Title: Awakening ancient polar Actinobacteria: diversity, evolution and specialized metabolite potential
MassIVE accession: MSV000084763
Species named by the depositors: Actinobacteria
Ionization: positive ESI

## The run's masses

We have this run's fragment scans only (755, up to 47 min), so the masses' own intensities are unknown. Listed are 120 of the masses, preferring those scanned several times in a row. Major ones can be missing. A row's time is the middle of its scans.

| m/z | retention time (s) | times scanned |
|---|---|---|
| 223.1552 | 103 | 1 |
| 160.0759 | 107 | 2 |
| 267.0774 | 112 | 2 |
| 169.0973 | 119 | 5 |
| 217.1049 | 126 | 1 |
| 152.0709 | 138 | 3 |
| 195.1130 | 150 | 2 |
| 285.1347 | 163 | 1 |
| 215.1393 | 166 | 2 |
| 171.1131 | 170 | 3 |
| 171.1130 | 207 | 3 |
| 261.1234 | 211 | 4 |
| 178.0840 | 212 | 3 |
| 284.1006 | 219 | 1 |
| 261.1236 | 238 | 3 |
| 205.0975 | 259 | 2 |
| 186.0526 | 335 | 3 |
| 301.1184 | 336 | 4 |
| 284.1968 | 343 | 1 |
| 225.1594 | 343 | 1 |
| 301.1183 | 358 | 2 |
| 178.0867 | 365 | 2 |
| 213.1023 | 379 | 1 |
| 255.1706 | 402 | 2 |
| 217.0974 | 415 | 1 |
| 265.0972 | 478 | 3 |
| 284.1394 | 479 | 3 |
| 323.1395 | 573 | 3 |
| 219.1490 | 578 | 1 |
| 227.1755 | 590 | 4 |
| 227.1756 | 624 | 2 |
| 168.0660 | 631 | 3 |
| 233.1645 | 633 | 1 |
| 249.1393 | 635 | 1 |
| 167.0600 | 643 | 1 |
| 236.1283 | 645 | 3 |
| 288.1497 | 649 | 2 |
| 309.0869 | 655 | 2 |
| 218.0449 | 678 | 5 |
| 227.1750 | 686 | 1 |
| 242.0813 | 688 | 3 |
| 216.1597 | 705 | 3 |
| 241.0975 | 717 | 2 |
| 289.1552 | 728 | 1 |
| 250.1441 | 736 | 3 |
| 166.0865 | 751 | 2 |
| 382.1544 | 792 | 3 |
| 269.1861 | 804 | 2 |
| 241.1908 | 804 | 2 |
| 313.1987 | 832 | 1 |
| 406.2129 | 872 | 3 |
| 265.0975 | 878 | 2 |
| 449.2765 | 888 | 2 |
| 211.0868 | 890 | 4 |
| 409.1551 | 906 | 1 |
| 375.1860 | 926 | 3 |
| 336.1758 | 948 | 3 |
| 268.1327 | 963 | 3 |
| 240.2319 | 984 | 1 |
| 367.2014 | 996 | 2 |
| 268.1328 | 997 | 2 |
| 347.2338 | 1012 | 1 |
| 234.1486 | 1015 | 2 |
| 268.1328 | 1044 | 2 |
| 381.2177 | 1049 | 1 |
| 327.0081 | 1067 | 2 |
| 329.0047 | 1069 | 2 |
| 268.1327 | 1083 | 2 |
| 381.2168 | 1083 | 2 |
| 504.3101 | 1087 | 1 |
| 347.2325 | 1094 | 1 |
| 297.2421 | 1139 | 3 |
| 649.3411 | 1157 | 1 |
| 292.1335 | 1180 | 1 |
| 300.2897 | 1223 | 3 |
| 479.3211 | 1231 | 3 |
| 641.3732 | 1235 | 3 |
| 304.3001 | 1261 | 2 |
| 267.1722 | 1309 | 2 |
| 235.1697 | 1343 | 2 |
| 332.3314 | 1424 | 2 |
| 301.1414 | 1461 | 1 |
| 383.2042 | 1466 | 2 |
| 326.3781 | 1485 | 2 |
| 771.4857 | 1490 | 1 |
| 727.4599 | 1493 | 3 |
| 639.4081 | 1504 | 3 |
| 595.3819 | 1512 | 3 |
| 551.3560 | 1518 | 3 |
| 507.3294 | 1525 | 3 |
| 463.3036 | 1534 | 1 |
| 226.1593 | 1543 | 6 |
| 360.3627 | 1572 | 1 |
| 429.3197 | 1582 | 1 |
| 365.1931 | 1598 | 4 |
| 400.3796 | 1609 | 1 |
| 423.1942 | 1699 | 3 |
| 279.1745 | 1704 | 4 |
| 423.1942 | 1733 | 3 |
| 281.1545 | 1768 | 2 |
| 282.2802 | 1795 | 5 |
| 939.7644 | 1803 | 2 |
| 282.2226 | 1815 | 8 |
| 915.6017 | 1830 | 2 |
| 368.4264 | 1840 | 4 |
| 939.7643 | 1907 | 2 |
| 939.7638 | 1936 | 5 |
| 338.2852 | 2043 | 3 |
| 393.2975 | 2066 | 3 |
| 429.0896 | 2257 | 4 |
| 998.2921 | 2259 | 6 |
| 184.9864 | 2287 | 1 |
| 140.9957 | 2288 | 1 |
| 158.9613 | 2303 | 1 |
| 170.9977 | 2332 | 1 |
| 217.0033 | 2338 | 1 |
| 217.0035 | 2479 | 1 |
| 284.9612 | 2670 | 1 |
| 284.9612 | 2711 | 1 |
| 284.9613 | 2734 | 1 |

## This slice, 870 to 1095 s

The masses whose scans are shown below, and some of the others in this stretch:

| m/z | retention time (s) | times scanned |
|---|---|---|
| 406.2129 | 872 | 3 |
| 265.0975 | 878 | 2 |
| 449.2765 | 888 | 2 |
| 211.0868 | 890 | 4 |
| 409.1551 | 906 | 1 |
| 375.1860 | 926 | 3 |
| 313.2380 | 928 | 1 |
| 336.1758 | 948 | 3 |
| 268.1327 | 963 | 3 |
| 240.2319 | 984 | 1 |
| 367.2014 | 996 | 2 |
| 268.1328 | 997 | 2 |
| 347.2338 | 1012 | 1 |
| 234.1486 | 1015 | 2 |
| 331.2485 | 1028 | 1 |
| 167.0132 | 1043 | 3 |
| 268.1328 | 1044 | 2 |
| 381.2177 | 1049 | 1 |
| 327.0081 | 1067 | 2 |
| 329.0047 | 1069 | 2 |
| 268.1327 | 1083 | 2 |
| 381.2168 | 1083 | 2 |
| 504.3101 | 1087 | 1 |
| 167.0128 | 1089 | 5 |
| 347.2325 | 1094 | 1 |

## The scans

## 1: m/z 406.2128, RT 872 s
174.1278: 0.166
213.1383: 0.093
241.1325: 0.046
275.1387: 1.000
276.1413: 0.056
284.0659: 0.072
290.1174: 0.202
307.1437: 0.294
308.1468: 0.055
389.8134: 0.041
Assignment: C24H28N3O3+; most likely C24H27N3O3 as [M+H]+. No structure assigned. Confidence 0.93.
Chance of each structure for C24H27N3O3 [M+H]+:
- CC(C)C(NC(=O)C1Cc2c([nH]c3ccccc23)C(Cc2ccccc2)N1)C(=O)O (in silico): 16%
- CC(C)C1NC(C(=O)NC(Cc2ccccc2)C(=O)O)Cc2c1[nH]c1ccccc21 (in silico): 3%
- something else: 81%
Annotated peaks:
- 307.1437 C19H19N2O2+
- 290.1174 C19H16NO2+
- 275.1387 C15H19N2O3+
- 213.1383 C14H17N2+
- 174.1278 C12H16N+

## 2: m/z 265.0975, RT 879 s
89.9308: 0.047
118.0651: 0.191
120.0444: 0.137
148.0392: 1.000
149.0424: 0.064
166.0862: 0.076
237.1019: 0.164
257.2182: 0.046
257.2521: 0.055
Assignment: Ion formula probably C16H13N2O2+. A better scan would help confirm this. Confidence 0.63.
Chance of each structure for C16H12N2O2 [M+H]+:
- 2-(2-phenylaziridin-1-yl)isoindole-1,3-dione, O=C1c2ccccc2C(=O)N1N1CC1c1ccccc1: 9%
- Cc1ccc(-c2nc3cc4nc(C)oc4cc3o2)cc1: 3%
- something else: 88%
Annotated peaks:
- 237.1019 C15H13N2O+
- 148.0392 C8H6NO2+
- 120.0444 C7H6NO+
- 118.0651 C8H8N+

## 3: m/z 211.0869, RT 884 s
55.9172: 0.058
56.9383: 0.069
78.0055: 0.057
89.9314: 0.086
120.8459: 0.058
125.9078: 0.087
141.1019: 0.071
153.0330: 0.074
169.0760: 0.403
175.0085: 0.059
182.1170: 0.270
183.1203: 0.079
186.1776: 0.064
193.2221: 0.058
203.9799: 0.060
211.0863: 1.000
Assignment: Ion formula probably C13H11N2O+. A better scan would help confirm this.

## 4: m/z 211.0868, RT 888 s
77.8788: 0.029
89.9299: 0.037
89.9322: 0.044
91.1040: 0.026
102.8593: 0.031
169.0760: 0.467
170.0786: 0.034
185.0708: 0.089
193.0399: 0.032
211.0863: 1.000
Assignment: Tentatively 1-acetyl beta carboline, CC(=O)c1nccc2c1[nH]c1ccccc12 or a related isomer (C13H10N2O, [M+H]+). A better scan would help confirm this. Confidence 0.52.
Chance of each structure for C13H10N2O [M+H]+:
- 1-acetyl beta carboline, CC(=O)c1nccc2c1[nH]c1ccccc12: 49%
- 1-(1H-perimidin-2-yl)ethanone, CC(=O)C1=Nc2cccc3cccc(c23)N1: 10%
- 1-(9H-pyrido[3,4-b]indol-4-yl)ethanone, CC(=O)c1cncc2[nH]c3ccccc3c12: 3%
- something else: 38%
Annotated peaks:
- 211.0863 C13H11N2O+ precursor
- 185.0708 C11H9N2O+
- 169.0760 C11H9N2+

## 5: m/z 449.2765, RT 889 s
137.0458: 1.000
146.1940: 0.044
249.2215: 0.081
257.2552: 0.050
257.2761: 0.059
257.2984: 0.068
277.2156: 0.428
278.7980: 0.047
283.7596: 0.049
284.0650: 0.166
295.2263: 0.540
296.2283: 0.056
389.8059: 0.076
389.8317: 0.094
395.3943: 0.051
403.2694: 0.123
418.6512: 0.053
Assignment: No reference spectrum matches. Candidate ion formulas, none certain: C23H37N4O5+, score 0.08. Precursor loses CH2O2 to 403.2694. Low-mass fragments fit 137.0458 C5H5N4O+.

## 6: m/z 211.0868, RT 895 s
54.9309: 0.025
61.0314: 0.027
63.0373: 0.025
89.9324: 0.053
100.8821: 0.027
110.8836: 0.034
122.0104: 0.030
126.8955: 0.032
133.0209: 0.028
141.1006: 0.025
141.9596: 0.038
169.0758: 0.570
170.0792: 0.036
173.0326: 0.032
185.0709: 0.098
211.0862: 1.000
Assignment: Tentatively 1-acetyl beta carboline, CC(=O)c1nccc2c1[nH]c1ccccc12 (C13H10N2O, [M+H]+). A better scan would help confirm this. Confidence 0.51.
Chance of each structure for C13H10N2O [M+H]+:
- 1-acetyl beta carboline, CC(=O)c1nccc2c1[nH]c1ccccc12: 51%
- 1-(1H-perimidin-2-yl)ethanone, CC(=O)C1=Nc2cccc3cccc(c23)N1: 10%
- 1-(9H-pyrido[3,4-b]indol-4-yl)ethanone, CC(=O)c1cncc2[nH]c3ccccc3c12: 3%
- something else: 36%
Annotated peaks:
- 211.0862 C13H11N2O+ precursor
- 185.0709 C11H9N2O+
- 169.0758 C11H9N2+

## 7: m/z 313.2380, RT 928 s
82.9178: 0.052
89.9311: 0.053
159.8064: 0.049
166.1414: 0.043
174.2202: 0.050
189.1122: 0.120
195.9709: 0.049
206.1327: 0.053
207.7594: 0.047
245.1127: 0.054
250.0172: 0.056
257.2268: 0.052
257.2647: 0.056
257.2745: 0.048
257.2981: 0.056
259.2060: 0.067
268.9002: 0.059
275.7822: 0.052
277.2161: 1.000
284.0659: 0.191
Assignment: C18H33O4+; most likely C18H32O4 as [M+H]+. No structure assigned. Confidence 0.80.
Annotated peaks:
- 277.2161 C18H29O2+
- 259.2060 C18H27O+
- 189.1122 C9H17O4+

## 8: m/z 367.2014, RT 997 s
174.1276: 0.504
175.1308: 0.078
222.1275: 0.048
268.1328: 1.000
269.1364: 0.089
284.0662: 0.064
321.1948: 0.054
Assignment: C22H27N2O3+; most likely C22H26N2O3 as [M+H]+. No structure assigned. Confidence 0.98. Likely class: Carboxylic acids and derivatives.
Chance of each structure for C22H26N2O3 [M+H]+:
- O=C(O)C(Cc1ccccc1)NC(Cc1ccccc1)C(=O)N1CCCC1 (in silico): 11%
- CC(C)C(N)C(=O)N1Cc2ccccc2CC1C(=O)OCc1ccccc1: 5%
- something else: 84%
Annotated peaks:
- 268.1328 C17H18NO2+
- 222.1275 C16H16N+
- 174.1276 C12H16N+

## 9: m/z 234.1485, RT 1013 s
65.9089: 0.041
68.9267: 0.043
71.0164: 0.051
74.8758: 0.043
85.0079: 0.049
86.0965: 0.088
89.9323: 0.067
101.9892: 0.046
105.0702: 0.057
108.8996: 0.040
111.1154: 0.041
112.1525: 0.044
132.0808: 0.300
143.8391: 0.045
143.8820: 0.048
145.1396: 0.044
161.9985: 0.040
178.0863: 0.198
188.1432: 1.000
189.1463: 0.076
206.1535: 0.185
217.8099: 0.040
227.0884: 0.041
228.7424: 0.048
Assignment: Ion formula probably C14H20NO2+. A better scan would help confirm this. Confidence 0.52.
Annotated peaks:
- 206.1535 C13H20NO+
- 188.1432 C13H18N+
- 178.0863 C10H12NO2+
- 132.0808 C9H10N+
- 105.0702 C8H9+
- 86.0965 C5H12N+

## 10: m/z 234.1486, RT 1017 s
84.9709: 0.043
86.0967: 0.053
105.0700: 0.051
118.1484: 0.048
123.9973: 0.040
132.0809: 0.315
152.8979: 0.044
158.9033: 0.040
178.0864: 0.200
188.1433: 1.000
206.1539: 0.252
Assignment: The ion is C14H20NO2+. Confidence 0.99.
Annotated peaks:
- 206.1539 C13H20NO+
- 188.1433 C13H18N+
- 178.0864 C10H12NO2+
- 132.0809 C9H10N+
- 105.0700 C8H9+
- 86.0967 C5H12N+

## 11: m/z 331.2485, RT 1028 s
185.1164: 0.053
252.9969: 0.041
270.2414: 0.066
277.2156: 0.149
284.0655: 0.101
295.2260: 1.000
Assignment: Ion formula probably C18H35O5+.

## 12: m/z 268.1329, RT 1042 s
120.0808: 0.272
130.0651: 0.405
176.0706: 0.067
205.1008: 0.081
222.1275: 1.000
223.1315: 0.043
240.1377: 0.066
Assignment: C17H18NO2+; most likely C17H17NO2 as [M+H]+. No structure assigned. Confidence 0.76.
Chance of each structure for C17H17NO2 [M+H]+:
- 2-(1,3-dihydroisoindol-2-yl)-3-phenylpropanoic acid, O=C(O)C(Cc1ccccc1)N1Cc2ccccc2C1: 17%
- 1-benzyl-1,2,3,4-tetrahydroisoquinoline-3-carboxylic acid, O=C(O)C1Cc2ccccc2C(Cc2ccccc2)N1: 6%
- O=C(O)C(Cc1ccccc1)NC=Cc1ccccc1 (in silico): 3%
- something else: 74%
Annotated peaks:
- 222.1275 C16H16N+
- 205.1008 C16H13+
- 176.0706 C10H10NO2+
- 130.0651 C9H8N+
- 120.0808 C8H10N+

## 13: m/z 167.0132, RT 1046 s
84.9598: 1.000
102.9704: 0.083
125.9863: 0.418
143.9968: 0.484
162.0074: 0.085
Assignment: Likely inorganic or metal-containing ion. Confidence 0.80.

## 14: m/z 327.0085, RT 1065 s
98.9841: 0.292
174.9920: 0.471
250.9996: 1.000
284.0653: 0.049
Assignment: C9H19Cl3O4P+; most likely C9H18Cl3O4P as [M+H]+. No structure assigned. Confidence 0.73. Likely class: Organic phosphoric acids and derivatives.
Annotated peaks:
- 250.9996 C6H14Cl2O4P+

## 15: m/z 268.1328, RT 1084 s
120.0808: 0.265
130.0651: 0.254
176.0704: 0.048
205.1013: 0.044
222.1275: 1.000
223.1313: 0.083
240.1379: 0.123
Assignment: Ion formula probably C17H18NO2+. Possibly formed in the source. Confidence 0.90.
Annotated peaks:
- 240.1379 C16H18NO+
- 222.1275 C16H16N+
- 205.1013 C16H13+
- 176.0704 C10H10NO2+
- 130.0651 C9H8N+
- 120.0808 C8H10N+

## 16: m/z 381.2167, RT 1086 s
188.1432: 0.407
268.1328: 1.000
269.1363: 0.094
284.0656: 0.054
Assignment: C23H29N2O3+; most likely C23H28N2O3 as [M+H]+. No structure assigned. Confidence 0.93. Likely class: Carboxylic acids and derivatives.
Annotated peaks:
- 268.1328 C17H18NO2+
- 188.1432 C13H18N+

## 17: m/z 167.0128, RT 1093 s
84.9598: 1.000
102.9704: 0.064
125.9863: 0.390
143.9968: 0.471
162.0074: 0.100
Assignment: Likely inorganic or metal-containing ion. Confidence 0.80.

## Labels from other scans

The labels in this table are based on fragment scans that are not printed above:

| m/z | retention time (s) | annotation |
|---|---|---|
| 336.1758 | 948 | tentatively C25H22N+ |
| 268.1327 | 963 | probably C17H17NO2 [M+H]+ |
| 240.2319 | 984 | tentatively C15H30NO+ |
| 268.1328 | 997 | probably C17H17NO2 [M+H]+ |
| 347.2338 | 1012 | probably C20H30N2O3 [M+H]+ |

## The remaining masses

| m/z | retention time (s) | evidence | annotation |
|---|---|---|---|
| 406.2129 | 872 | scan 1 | probably C24H27N3O3 [M+H]+ |
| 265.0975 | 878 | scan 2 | tentatively C16H13N2O2+ |
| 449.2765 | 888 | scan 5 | no label |
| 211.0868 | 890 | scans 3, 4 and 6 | tentatively 1-acetyl beta carboline or an isomer, C13H10N2O [M+H]+ |
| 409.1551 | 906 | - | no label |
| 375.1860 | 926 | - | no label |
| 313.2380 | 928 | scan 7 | probably C18H32O4 [M+H]+ |
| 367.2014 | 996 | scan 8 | probably C22H26N2O3 [M+H]+ |
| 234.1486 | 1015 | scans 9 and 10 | tentatively C14H20NO2+ |
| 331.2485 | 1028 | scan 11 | tentatively C18H35O5+ |
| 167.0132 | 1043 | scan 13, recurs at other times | probably an inorganic or metal-containing ion (perhaps background, or a peak's tail) |
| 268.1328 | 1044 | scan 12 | probably C17H17NO2 [M+H]+ |
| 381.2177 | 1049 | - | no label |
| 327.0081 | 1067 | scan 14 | probably C9H18Cl3O4P [M+H]+ |
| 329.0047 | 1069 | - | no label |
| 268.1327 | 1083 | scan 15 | tentatively C17H18NO2+ |
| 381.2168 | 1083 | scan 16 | probably C23H28N2O3 [M+H]+ |
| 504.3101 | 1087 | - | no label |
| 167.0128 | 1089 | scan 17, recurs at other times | probably an inorganic or metal-containing ion (perhaps background, or a peak's tail) |
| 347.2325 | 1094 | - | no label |